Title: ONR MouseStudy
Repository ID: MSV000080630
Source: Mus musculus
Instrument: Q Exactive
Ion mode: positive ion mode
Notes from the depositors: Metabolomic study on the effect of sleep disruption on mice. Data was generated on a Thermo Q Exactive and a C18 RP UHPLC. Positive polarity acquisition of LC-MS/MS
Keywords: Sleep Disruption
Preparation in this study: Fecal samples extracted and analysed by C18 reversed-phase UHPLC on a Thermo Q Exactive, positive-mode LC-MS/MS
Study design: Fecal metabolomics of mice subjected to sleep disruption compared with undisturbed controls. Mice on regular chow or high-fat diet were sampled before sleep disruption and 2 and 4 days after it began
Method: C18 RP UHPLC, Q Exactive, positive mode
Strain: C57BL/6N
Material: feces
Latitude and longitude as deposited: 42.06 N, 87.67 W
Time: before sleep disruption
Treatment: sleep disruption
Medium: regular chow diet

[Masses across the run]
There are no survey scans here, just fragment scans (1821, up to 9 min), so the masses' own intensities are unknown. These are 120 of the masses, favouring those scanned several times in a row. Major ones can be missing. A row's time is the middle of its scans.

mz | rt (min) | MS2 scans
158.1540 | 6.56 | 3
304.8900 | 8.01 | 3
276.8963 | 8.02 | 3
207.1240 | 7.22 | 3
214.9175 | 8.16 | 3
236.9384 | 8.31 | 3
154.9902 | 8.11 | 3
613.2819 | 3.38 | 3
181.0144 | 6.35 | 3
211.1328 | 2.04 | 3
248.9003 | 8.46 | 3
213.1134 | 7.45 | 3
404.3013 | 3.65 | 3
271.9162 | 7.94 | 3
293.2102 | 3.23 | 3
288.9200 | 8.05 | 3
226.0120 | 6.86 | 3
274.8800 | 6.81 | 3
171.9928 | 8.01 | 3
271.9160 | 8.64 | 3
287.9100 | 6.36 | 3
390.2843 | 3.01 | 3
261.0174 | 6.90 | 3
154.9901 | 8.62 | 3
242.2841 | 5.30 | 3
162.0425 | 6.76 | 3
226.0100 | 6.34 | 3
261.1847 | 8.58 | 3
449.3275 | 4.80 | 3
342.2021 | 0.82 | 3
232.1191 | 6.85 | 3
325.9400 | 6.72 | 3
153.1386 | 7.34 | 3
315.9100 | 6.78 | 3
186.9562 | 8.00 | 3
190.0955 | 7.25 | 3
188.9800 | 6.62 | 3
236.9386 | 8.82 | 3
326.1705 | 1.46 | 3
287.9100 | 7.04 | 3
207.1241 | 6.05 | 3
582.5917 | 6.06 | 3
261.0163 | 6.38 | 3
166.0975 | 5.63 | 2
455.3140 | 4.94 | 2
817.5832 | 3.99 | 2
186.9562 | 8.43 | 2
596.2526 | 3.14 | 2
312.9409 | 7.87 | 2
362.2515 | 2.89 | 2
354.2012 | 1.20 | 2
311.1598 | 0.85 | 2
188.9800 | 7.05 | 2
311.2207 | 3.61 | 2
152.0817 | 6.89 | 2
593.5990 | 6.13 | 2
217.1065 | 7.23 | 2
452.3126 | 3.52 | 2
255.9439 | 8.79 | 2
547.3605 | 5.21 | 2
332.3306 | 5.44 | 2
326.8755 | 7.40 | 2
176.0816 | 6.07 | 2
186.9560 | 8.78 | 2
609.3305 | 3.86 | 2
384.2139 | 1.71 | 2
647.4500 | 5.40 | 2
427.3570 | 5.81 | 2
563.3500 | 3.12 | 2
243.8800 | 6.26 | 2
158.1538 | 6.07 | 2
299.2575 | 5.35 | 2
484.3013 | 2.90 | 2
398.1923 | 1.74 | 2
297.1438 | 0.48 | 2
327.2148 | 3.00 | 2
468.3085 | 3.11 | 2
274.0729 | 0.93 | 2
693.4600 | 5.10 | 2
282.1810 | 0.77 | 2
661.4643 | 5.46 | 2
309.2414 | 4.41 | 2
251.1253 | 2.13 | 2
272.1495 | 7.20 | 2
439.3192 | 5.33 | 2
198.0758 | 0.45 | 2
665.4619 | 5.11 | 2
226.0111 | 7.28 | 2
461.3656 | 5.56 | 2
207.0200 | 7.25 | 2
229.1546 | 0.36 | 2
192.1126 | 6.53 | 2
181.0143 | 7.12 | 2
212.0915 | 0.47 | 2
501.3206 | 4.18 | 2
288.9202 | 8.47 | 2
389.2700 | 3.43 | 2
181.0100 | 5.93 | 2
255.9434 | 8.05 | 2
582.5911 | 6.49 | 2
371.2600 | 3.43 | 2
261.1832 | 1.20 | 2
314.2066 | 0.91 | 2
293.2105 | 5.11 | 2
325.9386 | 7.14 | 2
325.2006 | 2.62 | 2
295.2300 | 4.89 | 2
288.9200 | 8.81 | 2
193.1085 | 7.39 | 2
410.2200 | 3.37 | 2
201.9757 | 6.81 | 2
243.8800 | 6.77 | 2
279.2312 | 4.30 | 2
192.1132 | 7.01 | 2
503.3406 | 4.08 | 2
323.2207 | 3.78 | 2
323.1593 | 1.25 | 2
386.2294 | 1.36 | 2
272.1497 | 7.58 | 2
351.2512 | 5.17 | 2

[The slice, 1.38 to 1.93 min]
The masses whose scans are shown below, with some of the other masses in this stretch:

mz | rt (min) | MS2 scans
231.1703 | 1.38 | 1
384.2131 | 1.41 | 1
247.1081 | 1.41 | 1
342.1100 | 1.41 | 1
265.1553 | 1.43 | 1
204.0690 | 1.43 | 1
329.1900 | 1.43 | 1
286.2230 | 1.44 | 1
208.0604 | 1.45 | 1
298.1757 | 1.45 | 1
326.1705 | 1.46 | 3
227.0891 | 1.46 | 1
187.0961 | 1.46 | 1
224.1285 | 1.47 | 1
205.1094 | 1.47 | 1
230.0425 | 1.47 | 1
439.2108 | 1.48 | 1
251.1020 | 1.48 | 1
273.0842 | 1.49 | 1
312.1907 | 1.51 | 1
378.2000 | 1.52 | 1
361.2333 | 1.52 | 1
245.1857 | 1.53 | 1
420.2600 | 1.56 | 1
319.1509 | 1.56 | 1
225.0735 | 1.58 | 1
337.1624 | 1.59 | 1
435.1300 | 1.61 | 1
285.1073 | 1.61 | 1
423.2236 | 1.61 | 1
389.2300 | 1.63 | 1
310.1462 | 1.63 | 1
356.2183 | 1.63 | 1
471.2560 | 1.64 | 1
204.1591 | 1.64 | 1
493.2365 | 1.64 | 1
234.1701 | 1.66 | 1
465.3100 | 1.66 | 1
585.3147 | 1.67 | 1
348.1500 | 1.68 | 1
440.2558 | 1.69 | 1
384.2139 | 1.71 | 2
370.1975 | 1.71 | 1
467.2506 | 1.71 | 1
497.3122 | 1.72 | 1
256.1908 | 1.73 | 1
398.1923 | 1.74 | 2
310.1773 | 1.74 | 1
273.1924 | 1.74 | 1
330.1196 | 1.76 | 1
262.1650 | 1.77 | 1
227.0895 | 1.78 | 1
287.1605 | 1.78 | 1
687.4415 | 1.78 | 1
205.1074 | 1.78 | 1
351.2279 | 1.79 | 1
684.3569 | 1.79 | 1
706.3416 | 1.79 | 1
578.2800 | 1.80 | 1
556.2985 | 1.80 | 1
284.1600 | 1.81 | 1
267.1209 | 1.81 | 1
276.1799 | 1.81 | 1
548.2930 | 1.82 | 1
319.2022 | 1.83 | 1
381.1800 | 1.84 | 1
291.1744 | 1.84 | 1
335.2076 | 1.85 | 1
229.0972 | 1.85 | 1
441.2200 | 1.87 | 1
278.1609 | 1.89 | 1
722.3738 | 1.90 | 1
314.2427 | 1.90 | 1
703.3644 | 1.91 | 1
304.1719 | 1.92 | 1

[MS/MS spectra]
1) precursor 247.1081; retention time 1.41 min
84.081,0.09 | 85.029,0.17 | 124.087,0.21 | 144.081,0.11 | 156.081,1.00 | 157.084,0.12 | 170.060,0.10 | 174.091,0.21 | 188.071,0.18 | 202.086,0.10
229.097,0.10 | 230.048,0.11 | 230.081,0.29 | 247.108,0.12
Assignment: C13H15N2O3+; most likely C13H14N2O3 as [M+H]+. No structure assigned. (p = 0.94).
Peaks: 84.081 = C5H10N+; 85.029 = C4H5O2+; 144.081 = C10H10N+; 156.081 = C11H10N+; 170.060 = C11H8NO+; 174.091 = C11H12NO+; 188.071 = C11H10NO2+; 202.086 = C12H12NO2+; 229.097 = C13H13N2O2+; 230.081 = C13H12NO3+; 247.108 = C13H15N2O3+ precursor
Possible structures for C13H14N2O3 [M+H]+ (probability): 43% O=C(O)C1Cc2c([nH]c3ccccc23)C(CO)N1; 4% 2-amino-5-(1H-indol-3-yl)-4-oxopentanoic acid, NC(CC(=O)Cc1c[nH]c2ccccc12)C(=O)O; 53% something else

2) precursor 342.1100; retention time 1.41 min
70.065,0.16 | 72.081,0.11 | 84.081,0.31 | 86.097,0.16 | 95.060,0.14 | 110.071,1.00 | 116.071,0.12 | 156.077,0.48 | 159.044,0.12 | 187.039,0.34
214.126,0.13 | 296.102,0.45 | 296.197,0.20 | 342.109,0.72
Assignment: C17H16N3O5+; most likely C17H15N3O5 as [M+H]+. No structure assigned. (p = 0.73).
Peaks: 70.065 = C4H8N+; 84.081 = C5H10N+; 95.060 = C5H7N2+; 110.071 = C5H8N3+; 116.071 = C5H10NO2+; 156.077 = C6H10N3O2+; 159.044 = C10H7O2+; 187.039 = C11H7O3+; 296.102 = C16H14N3O3+; 342.109 = C17H16N3O5+ precursor

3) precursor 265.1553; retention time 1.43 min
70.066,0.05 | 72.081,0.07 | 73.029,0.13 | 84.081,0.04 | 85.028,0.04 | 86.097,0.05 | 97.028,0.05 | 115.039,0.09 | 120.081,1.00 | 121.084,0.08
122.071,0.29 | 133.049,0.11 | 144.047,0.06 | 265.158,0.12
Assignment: Level 3: C14H20N2O3 | [M+H]+ | Phenylalanylvaline or isomer | CC(C)C(NC(=O)C(N)Cc1ccccc1)C(=O)O.
Peaks: 70.066 = C4H8N+; 72.081 = C4H10N+; 84.081 = C5H10N+; 86.097 = C5H12N+; 120.081 = C8H10N+; 265.158 = C14H21N2O3+ precursor

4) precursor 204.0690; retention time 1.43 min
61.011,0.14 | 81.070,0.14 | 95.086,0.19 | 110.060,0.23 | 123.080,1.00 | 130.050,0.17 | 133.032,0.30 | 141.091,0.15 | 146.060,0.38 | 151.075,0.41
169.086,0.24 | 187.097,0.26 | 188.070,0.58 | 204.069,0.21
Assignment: Best ion formula, uncertain: C8H14NO3S+. This spectrum alone may not be enough to confirm it. (p = 0.52).
Peaks: 61.011 = C2H5S+; 81.070 = C6H9+; 95.086 = C7H11+; 110.060 = C6H8NO+; 123.080 = C8H11O+; 130.050 = C5H8NO3+; 133.032 = C5H9O2S+; 141.091 = C8H13O2+; 204.069 = C8H14NO3S+ precursor

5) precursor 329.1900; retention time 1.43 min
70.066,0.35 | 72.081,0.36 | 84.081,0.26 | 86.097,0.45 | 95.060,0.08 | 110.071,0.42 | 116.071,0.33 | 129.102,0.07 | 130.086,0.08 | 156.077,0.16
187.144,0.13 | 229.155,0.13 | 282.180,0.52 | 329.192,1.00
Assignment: C15H26N3O5+; most likely C15H25N3O5 as [M+H]+. No structure assigned. What was isolated is the M+1 isotope of that ion. (p = 0.70)

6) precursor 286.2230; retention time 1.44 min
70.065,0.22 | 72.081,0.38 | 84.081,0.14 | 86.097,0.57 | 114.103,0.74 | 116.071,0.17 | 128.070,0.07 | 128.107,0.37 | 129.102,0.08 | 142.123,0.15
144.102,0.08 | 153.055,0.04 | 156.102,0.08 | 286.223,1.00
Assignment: Best ion formula, uncertain: C13H28N5O2+. (p = 0.66).
Peaks: 70.065 = C4H8N+; 72.081 = C4H10N+; 84.081 = C5H10N+; 86.097 = C5H12N+; 114.103 = C5H12N3+; 116.071 = C5H10NO2+; 128.070 = C6H10NO2+; 128.107 = C7H14NO+; 129.102 = C6H13N2O+; 142.123 = C8H16NO+; 144.102 = C7H14NO2+; 156.102 = C8H14NO2+; 286.223 = C13H28N5O2+ precursor
Possible structures for C13H27N5O2 [M+H]+ (probability): 16% CC(=O)NC(CC(C)C)C(=O)NCCCCNC(=N)N (in silico); 84% something else

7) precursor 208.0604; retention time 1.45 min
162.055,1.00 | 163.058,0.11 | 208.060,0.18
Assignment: C10H10NO4+; most likely C10H9NO4 as [M+H]+. No structure assigned. (p = 0.94).
Peaks: 162.055 = C9H8NO2+; 208.060 = C10H10NO4+ precursor

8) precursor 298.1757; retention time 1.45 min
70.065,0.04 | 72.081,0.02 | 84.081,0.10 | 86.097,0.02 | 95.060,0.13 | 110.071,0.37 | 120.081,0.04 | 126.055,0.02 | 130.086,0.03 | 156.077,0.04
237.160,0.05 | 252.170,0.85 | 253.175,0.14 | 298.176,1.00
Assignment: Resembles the [M+H]+ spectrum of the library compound (CCCCCCCCC(=O)NC(Cc1c[nH]cn1)C(=O)O, m/z 296.1969); the precursor differs by +O -CH2. So [M+H]+ of C14H23N3O4. The scaffold is a hypothesis.
Peaks: 70.065 = C4H8N+; 72.081 = C4H10N+; 84.081 = C5H10N+; 86.097 = C5H12N+; 95.060 = C5H7N2+; 110.071 = C5H8N3+; 120.081 = C8H10N+; 156.077 = C6H10N3O2+; 237.160 = C13H21N2O2+; 252.170 = C13H22N3O2+; 298.176 = C14H24N3O4+ precursor

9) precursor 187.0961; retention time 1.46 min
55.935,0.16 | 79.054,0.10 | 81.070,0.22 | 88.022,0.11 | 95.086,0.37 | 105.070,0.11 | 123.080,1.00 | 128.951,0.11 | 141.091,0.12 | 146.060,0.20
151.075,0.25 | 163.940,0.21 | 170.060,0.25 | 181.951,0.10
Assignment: C9H15O4+; most likely C9H14O4 as [M+H]+. No structure assigned. A better scan would help confirm this. (p = 0.74).
Peaks: 79.054 = C6H7+; 81.070 = C6H9+; 95.086 = C7H11+; 105.070 = C8H9+; 123.080 = C8H11O+; 141.091 = C8H13O2+; 151.075 = C9H11O2+

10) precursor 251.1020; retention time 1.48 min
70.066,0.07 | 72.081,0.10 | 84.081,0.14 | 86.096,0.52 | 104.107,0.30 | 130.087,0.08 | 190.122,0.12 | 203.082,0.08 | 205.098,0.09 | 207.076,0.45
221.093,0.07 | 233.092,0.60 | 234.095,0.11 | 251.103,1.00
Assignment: C12H15N2O4+; most likely C12H14N2O4 as [M+H]+. No structure assigned. (p = 0.73).
Peaks: 70.066 = C4H8N+; 72.081 = C4H10N+; 84.081 = C5H10N+; 130.087 = C6H12NO2+; 203.082 = C11H11N2O2+; 205.098 = C11H13N2O2+; 207.076 = C10H11N2O3+; 221.093 = C11H13N2O3+; 233.092 = C12H13N2O3+; 251.103 = C12H15N2O4+ precursor

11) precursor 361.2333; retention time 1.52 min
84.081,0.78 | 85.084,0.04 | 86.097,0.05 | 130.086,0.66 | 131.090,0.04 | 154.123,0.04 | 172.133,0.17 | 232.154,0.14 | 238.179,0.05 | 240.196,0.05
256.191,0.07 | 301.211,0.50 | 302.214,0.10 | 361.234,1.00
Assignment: C17H33N2O6+; most likely C17H32N2O6 as [M+H]+. No structure assigned. (p = 0.93).
Peaks: 84.081 = C5H10N+; 86.097 = C5H12N+; 130.086 = C6H12NO2+; 154.123 = C9H16NO+; 172.133 = C9H18NO2+; 232.154 = C11H22NO4+; 238.179 = C14H24NO2+; 240.196 = C14H26NO2+; 256.191 = C14H26NO3+; 301.211 = C15H29N2O4+; 361.234 = C17H33N2O6+ precursor

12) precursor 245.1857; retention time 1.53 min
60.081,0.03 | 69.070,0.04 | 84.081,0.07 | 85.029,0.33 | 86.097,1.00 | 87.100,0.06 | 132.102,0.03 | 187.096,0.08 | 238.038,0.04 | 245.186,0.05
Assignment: Formula C12H24N2O3, ion [M+H]+. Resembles Leucylleucine (CC(C)CC(N)C(=O)NC(CC(C)C)C(=O)O) but not peak for peak; possibly an isomer. The isomer H-Leu-Ile-OH (CCC(C)C(NC(=O)C(N)CC(C)C)C(=O)O) fits about as well.
Peaks: 84.081 = C5H10N+; 86.097 = C5H12N+; 132.102 = C6H14NO2+; 245.186 = C12H25N2O3+ precursor

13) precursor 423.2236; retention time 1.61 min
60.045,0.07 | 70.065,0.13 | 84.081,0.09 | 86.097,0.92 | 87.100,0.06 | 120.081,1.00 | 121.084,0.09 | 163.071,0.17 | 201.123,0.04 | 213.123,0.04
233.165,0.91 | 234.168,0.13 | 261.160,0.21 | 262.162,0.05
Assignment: C20H31N4O6+; most likely C20H30N4O6 as [M+H]+. No structure assigned. (p = 1.00).
Peaks: 60.045 = C2H6NO+; 70.065 = C4H8N+; 84.081 = C5H10N+; 86.097 = C5H12N+; 120.081 = C8H10N+; 163.071 = C5H11N2O4+; 201.123 = C9H17N2O3+; 213.123 = C10H17N2O3+; 233.165 = C14H21N2O+; 261.160 = C15H21N2O2+
Possible structures for C20H30N4O6 [M+H]+ (probability): 18% CCC(C)C(NC(=O)C(N)Cc1ccccc1)C(=O)NC(CO)C(=O)NCC(=O)O (in silico); 82% something else

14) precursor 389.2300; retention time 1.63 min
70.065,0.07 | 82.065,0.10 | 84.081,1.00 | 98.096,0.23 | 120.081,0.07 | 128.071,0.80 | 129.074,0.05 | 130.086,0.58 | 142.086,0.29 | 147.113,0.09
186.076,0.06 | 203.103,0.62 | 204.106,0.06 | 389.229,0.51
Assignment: C18H33N2O7+; most likely C18H32N2O7 as [M+H]+. No structure assigned. (p = 0.95). Likely class: Carboxylic acids and derivatives.
Peaks: 70.065 = C4H8N+; 82.065 = C5H8N+; 84.081 = C5H10N+; 98.096 = C6H12N+; 120.081 = C8H10N+; 128.071 = C6H10NO2+; 130.086 = C6H12NO2+; 142.086 = C7H12NO2+; 147.113 = C6H15N2O2+; 186.076 = C8H12NO4+; 203.103 = C8H15N2O4+; 389.229 = C18H33N2O7+ precursor

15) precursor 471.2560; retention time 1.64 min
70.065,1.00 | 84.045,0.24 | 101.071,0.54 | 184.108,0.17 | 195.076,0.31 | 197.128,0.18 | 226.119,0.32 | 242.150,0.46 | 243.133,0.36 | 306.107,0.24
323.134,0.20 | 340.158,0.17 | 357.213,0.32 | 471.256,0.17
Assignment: C20H35N6O7+; most likely C20H34N6O7 as [M+H]+. No structure assigned. (p = 1.00).
Peaks: 70.065 = C4H8N+; 84.045 = C4H6NO+; 101.071 = C4H9N2O+; 184.108 = C8H14N3O2+; 195.076 = C9H11N2O3+; 197.128 = C10H17N2O2+; 226.119 = C10H16N3O3+; 242.150 = C11H20N3O3+; 243.133 = C11H19N2O4+; 323.134 = C14H19N4O5+; 357.213 = C16H29N4O5+; 471.256 = C20H35N6O7+ precursor
Possible structures for C20H34N6O7 [M+H]+ (probability): 9% CC(C)CC(NC(=O)C(CCC(N)=O)NC(=O)C1CCCN1C(=O)C(N)CC(N)=O)C(=O)O (in silico); 4% CCC(C)C(NC(=O)C(CCC(N)=O)NC(=O)C1CCCN1C(=O)C(N)CC(N)=O)C(=O)O (in silico); 87% something else

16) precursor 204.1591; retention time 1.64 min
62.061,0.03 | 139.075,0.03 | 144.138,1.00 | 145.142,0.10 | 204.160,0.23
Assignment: C10H22NO3+; most likely C10H21NO3 as [M+H]+. No structure assigned. (p = 0.98).
Peaks: 144.138 = C8H18NO+; 204.160 = C10H22NO3+ precursor
Possible structures for C10H21NO3 [M+H]+ (probability): 16% CCCCCC(CC(=O)O)NCCO (in silico); 3% 3-(6-hydroxyhexylamino)butanoic acid, CC(CC(=O)O)NCCCCCCO; 81% something else

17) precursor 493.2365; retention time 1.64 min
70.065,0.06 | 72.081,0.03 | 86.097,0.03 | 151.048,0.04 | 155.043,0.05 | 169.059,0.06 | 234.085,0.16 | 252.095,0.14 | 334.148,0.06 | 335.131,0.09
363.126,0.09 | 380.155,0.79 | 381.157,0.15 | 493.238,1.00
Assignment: Appears at about the same time as scan 15, and the two masses fit one molecule, C20H34N6O7, as [M+H]+ there and [M+Na]+ here. So this ion is probably C20H34N6NaO7+.
Peaks: 70.065 = C4H8N+; 86.097 = C5H12N+; 151.048 = C5H8N2NaO2+; 155.043 = C4H8N2NaO3+; 169.059 = C5H10N2NaO3+; 334.148 = C13H21N5NaO4+; 363.126 = C14H20N4NaO6+; 493.238 = C20H34N6NaO7+ precursor
Possible structures for C20H34N6O7 [M+Na]+ (probability): 10% CCC(C)C(NC(=O)C(CCC(N)=O)NC(=O)C1CCCN1C(=O)C(N)CC(N)=O)C(=O)O (in silico); 90% something else

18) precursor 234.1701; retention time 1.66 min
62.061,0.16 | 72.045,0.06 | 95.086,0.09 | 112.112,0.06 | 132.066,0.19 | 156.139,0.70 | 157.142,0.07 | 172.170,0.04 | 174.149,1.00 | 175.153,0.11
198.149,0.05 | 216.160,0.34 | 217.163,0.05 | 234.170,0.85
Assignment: C11H24NO4+; most likely C11H23NO4 as [M+H]+. No structure assigned. (p = 0.97).
Peaks: 62.061 = C2H8NO+; 72.045 = C3H6NO+; 95.086 = C7H11+; 112.112 = C7H14N+; 132.066 = C5H10NO3+; 156.139 = C9H18NO+; 172.170 = C10H22NO+; 174.149 = C9H20NO2+; 198.149 = C11H20NO2+; 216.160 = C11H22NO3+; 234.170 = C11H24NO4+ precursor
Possible structures for C11H23NO4 [M+H]+ (probability): 10% CCCCCC(O)C(CC(=O)O)NCCO (in silico); 90% something else

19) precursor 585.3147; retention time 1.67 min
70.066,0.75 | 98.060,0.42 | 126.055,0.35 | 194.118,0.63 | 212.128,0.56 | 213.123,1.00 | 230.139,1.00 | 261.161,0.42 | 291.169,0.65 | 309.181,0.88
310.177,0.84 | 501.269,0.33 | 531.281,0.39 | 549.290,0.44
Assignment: C27H45N4O10+; most likely C27H44N4O10 as [M+H]+. No structure assigned. (p = 0.92). Likely class: Carboxylic acids and derivatives.
Peaks: 70.066 = C4H8N+; 98.060 = C5H8NO+; 126.055 = C6H8NO2+; 194.118 = C11H16NO2+; 212.128 = C11H18NO3+; 213.123 = C10H17N2O3+; 230.139 = C11H20NO4+; 261.161 = C15H21N2O2+; 291.169 = C16H23N2O3+; 309.181 = C16H25N2O4+; 310.177 = C15H24N3O4+; 531.281 = C27H39N4O7+; 549.290 = C27H41N4O8+
Possible structures for C27H44N4O10 [M+H]+ (probability): 12% CC(C)CC(NCC(=O)C(O)C(O)C(O)CO)C(=O)N1CCCC1C(=O)N1CCCC1C(=O)N1CCCC1C(=O)O (in silico); 5% CCC(C)C(NCC(=O)C(O)C(O)C(O)CO)C(=O)N1CCCC1C(=O)N1CCCC1C(=O)N1CCCC1C(=O)O (in silico); 83% something else

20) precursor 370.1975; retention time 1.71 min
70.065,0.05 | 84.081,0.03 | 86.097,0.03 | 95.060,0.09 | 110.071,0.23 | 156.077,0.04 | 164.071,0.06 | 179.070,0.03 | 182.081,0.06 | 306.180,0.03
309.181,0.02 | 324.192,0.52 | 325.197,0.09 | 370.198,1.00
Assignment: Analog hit: a known compound | O=C(O)C(Cc1cnc[nH]1)NC1CCCC1 | [M+H]+ | delta +146.0579 | +C6H10O4. So [M+H]+ of C17H27N3O6. The link is tentative.
Peaks: 95.060 = C5H7N2+; 110.071 = C5H8N3+; 156.077 = C6H10N3O2+; 324.192 = C16H26N3O4+; 370.198 = C17H28N3O6+ precursor

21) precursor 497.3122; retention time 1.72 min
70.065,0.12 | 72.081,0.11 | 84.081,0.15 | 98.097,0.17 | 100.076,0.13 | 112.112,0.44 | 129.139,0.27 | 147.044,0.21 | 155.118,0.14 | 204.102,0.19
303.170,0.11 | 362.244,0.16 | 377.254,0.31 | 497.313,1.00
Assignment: C28H41N4O4+; most likely C28H40N4O4 as [M+H]+. No structure assigned. (p = 0.92).
Peaks: 70.065 = C4H8N+; 72.081 = C4H10N+; 84.081 = C5H10N+; 98.097 = C6H12N+; 100.076 = C5H10NO+; 112.112 = C7H14N+; 129.139 = C7H17N2+; 147.044 = C9H7O2+; 155.118 = C8H15N2O+; 204.102 = C12H14NO2+; 303.170 = C17H23N2O3+; 362.244 = C20H32N3O3+; 377.254 = C20H33N4O3+; 497.313 = C28H41N4O4+ precursor
Possible structures for C28H40N4O4 [M+H]+ (probability): 20% O=C1CC(c2ccc(O)cc2)NCCCNCCCCN(C(=O)CCc2ccc(O)cc2)CCCN1 (in silico); 80% something else

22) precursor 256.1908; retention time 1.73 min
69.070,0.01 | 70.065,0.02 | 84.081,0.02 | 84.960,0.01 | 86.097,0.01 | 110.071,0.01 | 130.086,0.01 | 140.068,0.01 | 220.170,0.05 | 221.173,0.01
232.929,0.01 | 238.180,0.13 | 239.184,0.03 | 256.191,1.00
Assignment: C14H26NO3+; most likely C14H25NO3 as [M+H]+. No structure assigned. (p = 0.87).
Peaks: 69.070 = C5H9+; 70.065 = C4H8N+; 84.081 = C5H10N+; 86.097 = C5H12N+; 130.086 = C6H12NO2+; 220.170 = C14H22NO+; 238.180 = C14H24NO2+; 256.191 = C14H26NO3+ precursor

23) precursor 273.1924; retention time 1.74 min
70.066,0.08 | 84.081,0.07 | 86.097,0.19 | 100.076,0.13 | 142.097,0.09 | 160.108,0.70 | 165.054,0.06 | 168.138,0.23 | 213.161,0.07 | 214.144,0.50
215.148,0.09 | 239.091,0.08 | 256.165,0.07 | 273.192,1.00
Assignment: C12H25N4O3+; most likely C12H24N4O3 as [M+H]+. No structure assigned. (p = 0.95).
Peaks: 70.066 = C4H8N+; 84.081 = C5H10N+; 86.097 = C5H12N+; 100.076 = C5H10NO+; 142.097 = C6H12N3O+; 160.108 = C6H14N3O2+; 168.138 = C10H18NO+; 213.161 = C11H21N2O2+; 214.144 = C11H20NO3+; 256.165 = C12H22N3O3+; 273.192 = C12H25N4O3+ precursor
Possible structures for C12H24N4O3 [M+H]+ (probability): 18% CCC(C)C(NC(=O)CCCCNC(=N)N)C(=O)O (in silico); 4% CC(C)CC(NC(=O)CCCCNC(=N)N)C(=O)O (in silico); 78% something else

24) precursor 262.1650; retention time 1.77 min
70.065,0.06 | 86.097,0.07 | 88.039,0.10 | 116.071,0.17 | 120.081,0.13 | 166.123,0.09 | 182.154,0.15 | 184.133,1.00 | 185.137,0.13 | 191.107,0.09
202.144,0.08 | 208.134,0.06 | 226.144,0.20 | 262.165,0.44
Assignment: The ion is C12H24NO5+. (p = 1.00).
Peaks: 70.065 = C4H8N+; 86.097 = C5H12N+; 88.039 = C3H6NO2+; 116.071 = C5H10NO2+; 120.081 = C8H10N+; 166.123 = C10H16NO+; 182.154 = C11H20NO+; 184.133 = C10H18NO2+; 191.107 = C12H15O2+; 202.144 = C10H20NO3+; 208.134 = C12H18NO2+; 226.144 = C12H20NO3+; 262.165 = C12H24NO5+ precursor

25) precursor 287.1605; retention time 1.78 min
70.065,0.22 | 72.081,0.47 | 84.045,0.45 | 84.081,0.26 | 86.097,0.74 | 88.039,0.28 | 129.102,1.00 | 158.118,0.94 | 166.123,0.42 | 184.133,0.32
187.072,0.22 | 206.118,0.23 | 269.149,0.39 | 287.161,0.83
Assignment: C13H23N2O5+; most likely C13H22N2O5 as [M+H]+. No structure assigned. (p = 0.93).
Peaks: 70.065 = C4H8N+; 72.081 = C4H10N+; 84.045 = C4H6NO+; 84.081 = C5H10N+; 86.097 = C5H12N+; 88.039 = C3H6NO2+; 129.102 = C6H13N2O+; 158.118 = C8H16NO2+; 166.123 = C10H16NO+; 184.133 = C10H18NO2+; 187.072 = C7H11N2O4+; 206.118 = C12H16NO2+; 269.149 = C13H21N2O4+; 287.161 = C13H23N2O5+ precursor

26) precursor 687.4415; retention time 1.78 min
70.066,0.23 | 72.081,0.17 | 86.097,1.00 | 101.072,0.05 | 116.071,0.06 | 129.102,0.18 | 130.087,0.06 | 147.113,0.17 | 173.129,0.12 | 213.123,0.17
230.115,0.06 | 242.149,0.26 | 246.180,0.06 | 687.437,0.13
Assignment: The ion is C31H59N8O9+. (p = 0.92).
Peaks: 70.066 = C4H8N+; 72.081 = C4H10N+; 86.097 = C5H12N+; 101.072 = C4H9N2O+; 116.071 = C5H10NO2+; 129.102 = C6H13N2O+; 130.087 = C6H12NO2+; 147.113 = C6H15N2O2+; 173.129 = C8H17N2O2+; 213.123 = C10H17N2O3+; 242.149 = C11H20N3O3+; 246.180 = C11H24N3O3+; 687.437 = C31H59N8O9+ precursor

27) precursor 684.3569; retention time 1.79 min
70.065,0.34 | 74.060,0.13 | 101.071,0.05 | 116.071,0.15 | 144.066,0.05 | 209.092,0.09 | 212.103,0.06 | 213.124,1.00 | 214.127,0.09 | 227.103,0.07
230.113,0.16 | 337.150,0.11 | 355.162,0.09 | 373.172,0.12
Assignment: C30H50N7O11+; most likely C30H49N7O11 as [M+H]+. No structure assigned. (p = 0.90).
Peaks: 70.065 = C4H8N+; 74.060 = C3H8NO+; 101.071 = C4H9N2O+; 116.071 = C5H10NO2+; 144.066 = C6H10NO3+; 209.092 = C10H13N2O3+; 212.103 = C9H14N3O3+; 213.124 = C10H17N2O3+
Possible structures for C30H49N7O11 [M+H]+ (probability): 20% CC(=O)NC(C(=O)NC(C(=O)NC(CCC(N)=O)C(=O)NC(C(=O)N1CCCC1C(=O)N1CCCC1C(=O)O)C(C)C)C(C)O)C(C)O (in silico); 80% something else

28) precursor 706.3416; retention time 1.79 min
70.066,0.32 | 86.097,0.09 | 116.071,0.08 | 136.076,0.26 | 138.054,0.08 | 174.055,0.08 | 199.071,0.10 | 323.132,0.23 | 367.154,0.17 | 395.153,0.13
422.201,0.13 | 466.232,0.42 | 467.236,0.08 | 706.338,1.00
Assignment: Appears at about the same time as scan 27, and the two masses fit one molecule, C30H49N7O11, as [M+H]+ there and [M+Na]+ here. That would make the ion C30H49N7NaO11+.
Peaks: 70.066 = C4H8N+; 86.097 = C5H12N+; 116.071 = C5H10NO2+; 136.076 = C8H10NO+; 174.055 = C10H8NO2+; 706.338 = C30H49N7NaO11+ precursor

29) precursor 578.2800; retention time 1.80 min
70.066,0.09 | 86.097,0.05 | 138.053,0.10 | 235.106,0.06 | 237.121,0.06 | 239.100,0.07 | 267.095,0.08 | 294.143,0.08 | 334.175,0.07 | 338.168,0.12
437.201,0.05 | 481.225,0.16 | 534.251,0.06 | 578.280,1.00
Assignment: C25H41N5NaO9+; most likely C25H41N5O9 as [M+Na]+. No structure assigned. (p = 0.94).
Peaks: 70.066 = C4H8N+; 86.097 = C5H12N+; 138.053 = C5H9NNaO2+; 237.121 = C10H18N2NaO3+; 481.225 = C20H34N4NaO8+; 534.251 = C23H37N5NaO8+; 578.280 = C25H41N5NaO9+ precursor

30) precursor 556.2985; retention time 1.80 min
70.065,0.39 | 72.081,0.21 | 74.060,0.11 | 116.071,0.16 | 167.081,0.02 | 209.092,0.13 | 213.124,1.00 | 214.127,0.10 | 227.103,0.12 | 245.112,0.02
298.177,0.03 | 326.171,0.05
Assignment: Comes out with scan 29, and the two masses fit one molecule, C25H41N5O9, as [M+Na]+ there and [M+H]+ here. That would make the ion C25H42N5O9+.
Peaks: 70.065 = C4H8N+; 72.081 = C4H10N+; 74.060 = C3H8NO+; 116.071 = C5H10NO2+; 209.092 = C10H13N2O3+; 213.124 = C10H17N2O3+; 227.103 = C10H15N2O4+; 326.171 = C15H24N3O5+
Possible structures for C25H41N5O9 [M+H]+ (probability): 20% CC(=O)NC(C(=O)NC(C(=O)NC(C(=O)N1CCCC1C(=O)N1CCCC1C(=O)O)C(C)C)C(C)O)C(C)O (in silico); 80% something else

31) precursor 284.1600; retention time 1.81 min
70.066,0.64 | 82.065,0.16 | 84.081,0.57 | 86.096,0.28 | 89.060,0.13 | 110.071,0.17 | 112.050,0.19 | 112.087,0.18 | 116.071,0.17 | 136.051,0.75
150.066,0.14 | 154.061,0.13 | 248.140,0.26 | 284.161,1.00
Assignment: The ion is C13H22N3O4+. (p = 0.91).
Peaks: 70.066 = C4H8N+; 82.065 = C5H8N+; 84.081 = C5H10N+; 86.096 = C5H12N+; 89.060 = C4H9O2+; 110.071 = C5H8N3+; 112.050 = C4H6N3O+; 112.087 = C5H10N3+; 116.071 = C5H10NO2+; 136.051 = C6H6N3O+; 150.066 = C7H8N3O+; 154.061 = C6H8N3O2+; 248.140 = C13H18N3O2+; 284.161 = C13H22N3O4+ precursor

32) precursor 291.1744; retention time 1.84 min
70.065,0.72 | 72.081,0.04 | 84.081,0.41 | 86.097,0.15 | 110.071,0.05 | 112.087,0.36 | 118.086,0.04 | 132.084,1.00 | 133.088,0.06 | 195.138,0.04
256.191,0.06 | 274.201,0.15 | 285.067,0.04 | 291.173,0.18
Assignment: C13H27N2O3S+; most likely C13H26N2O3S as [M+H]+. No structure assigned. (p = 0.95).
Peaks: 70.065 = C4H8N+; 72.081 = C4H10N+; 84.081 = C5H10N+; 86.097 = C5H12N+; 118.086 = C5H12NO2+; 132.084 = C6H14NS+; 291.173 = C13H27N2O3S+ precursor

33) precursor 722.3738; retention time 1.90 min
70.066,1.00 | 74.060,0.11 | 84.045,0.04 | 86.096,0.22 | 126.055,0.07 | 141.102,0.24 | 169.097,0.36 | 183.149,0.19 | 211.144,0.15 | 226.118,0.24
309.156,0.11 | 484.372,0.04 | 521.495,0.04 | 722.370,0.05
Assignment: C33H52N7O11+; most likely C33H51N7O11 as [M+H]+. No structure assigned. (p = 0.92).
Peaks: 70.066 = C4H8N+; 74.060 = C3H8NO+; 84.045 = C4H6NO+; 86.096 = C5H12N+; 126.055 = C6H8NO2+; 141.102 = C7H13N2O+; 169.097 = C8H13N2O2+; 183.149 = C10H19N2O+; 211.144 = C11H19N2O2+; 226.118 = C10H16N3O3+; 722.370 = C33H52N7O11+ precursor
Possible structures for C33H51N7O11 [M+H]+ (probability): 16% CC(C)CC(N)C(=O)N1CCCC1C(=O)NC(C)C(=O)NCC(=O)NC(C(=O)NC(C(=O)NC(Cc1ccc(O)cc1)C(=O)O)C(C)O)C(C)O (in silico); 84% something else

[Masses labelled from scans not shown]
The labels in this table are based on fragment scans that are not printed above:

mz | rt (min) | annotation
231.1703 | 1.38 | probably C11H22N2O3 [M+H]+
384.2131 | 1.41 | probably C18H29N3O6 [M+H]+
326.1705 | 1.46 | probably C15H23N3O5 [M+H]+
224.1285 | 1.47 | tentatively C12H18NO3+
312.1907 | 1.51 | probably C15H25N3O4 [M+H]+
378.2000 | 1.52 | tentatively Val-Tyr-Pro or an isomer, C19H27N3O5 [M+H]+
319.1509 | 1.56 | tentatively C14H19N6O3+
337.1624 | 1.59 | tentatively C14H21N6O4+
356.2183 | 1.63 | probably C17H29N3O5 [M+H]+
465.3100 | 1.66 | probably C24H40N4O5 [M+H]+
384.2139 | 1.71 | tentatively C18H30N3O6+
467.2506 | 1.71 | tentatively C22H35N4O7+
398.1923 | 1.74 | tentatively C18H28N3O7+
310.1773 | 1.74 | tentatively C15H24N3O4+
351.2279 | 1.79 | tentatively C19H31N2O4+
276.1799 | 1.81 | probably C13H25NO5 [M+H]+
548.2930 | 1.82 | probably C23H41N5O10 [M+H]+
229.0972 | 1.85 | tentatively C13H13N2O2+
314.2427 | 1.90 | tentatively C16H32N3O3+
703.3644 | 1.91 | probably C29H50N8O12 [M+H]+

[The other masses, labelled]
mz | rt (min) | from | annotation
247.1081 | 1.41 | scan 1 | probably C13H14N2O3 [M+H]+
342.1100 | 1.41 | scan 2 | probably C17H15N3O5 [M+H]+
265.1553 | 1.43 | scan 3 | tentatively Phenylalanylvaline or an isomer, C14H20N2O3 [M+H]+
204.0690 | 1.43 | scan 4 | tentatively C8H14NO3S+
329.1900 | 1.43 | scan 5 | perhaps an isotope peak of C15H26N3O5+
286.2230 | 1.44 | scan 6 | tentatively C13H28N5O2+
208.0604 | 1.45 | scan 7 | probably C10H9NO4 [M+H]+
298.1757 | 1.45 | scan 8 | probably C14H23N3O4 [M+H]+
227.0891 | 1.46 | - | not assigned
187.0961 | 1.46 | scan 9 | probably C9H14O4 [M+H]+
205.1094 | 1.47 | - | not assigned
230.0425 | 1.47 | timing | probably [M+Na]+ of the molecule that gives 208.0604 (C10H9NO4)
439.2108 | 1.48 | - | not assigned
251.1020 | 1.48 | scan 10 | probably C12H14N2O4 [M+H]+
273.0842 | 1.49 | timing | probably [M+Na]+ of the molecule that gives 251.1020 (C12H14N2O4)
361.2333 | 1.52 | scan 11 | probably C17H32N2O6 [M+H]+
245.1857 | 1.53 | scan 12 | tentatively Leucylleucine or an isomer, C12H24N2O3 [M+H]+
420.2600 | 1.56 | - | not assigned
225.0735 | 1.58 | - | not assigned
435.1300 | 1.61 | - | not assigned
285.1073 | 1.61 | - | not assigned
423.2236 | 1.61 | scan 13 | probably C20H30N4O6 [M+H]+
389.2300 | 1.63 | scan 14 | probably C18H32N2O7 [M+H]+
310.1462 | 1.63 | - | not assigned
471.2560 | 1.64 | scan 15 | probably C20H34N6O7 [M+H]+
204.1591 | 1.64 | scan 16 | probably C10H21NO3 [M+H]+
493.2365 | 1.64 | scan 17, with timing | probably [M+Na]+ of the molecule that gives 471.2560 (C20H34N6O7)
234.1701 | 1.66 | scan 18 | probably C11H23NO4 [M+H]+
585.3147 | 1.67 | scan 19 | probably C27H44N4O10 [M+H]+
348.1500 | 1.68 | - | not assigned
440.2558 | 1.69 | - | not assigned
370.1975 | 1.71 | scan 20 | probably C17H27N3O6 [M+H]+
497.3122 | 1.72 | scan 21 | probably C28H40N4O4 [M+H]+
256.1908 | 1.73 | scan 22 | probably C14H25NO3 [M+H]+
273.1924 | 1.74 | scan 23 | probably C12H24N4O3 [M+H]+
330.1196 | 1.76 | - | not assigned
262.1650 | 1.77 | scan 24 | C12H24NO5+
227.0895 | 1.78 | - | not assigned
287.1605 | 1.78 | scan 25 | probably C13H22N2O5 [M+H]+
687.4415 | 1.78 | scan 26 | C31H59N8O9+
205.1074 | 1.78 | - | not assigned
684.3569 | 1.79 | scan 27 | probably C30H49N7O11 [M+H]+
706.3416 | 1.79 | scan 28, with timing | probably [M+Na]+ of the molecule that gives 684.3569 (C30H49N7O11)
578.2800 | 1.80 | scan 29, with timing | probably [M+Na]+ of the molecule that gives 556.2985 (C25H41N5O9)
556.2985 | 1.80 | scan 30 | probably C25H41N5O9 [M+H]+
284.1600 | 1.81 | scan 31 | C13H22N3O4+
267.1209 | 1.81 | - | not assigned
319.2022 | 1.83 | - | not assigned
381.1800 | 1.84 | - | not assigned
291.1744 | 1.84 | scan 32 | probably C13H26N2O3S [M+H]+
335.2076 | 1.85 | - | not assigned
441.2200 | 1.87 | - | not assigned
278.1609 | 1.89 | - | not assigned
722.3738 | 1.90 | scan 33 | probably C33H51N7O11 [M+H]+
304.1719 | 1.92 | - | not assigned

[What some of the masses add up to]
- At 1.45 min, 2 masses probably come from one molecule, C10H9NO4: 208.0604 [M+H]+ and 230.0425 [M+Na]+.
- At 1.48 min, 2 masses probably come from one molecule, C12H14N2O4: 251.1020 [M+H]+ and 273.0842 [M+Na]+.
- At 1.64 min, 2 masses probably come from one molecule, C20H34N6O7: 471.2560 [M+H]+ and 493.2365 [M+Na]+.
- At 1.79 min, 2 masses probably come from one molecule, C30H49N7O11: 684.3569 [M+H]+ and 706.3416 [M+Na]+.
- At 1.80 min, 2 masses probably come from one molecule, C25H41N5O9: 556.2985 [M+H]+ and 578.2800 [M+Na]+.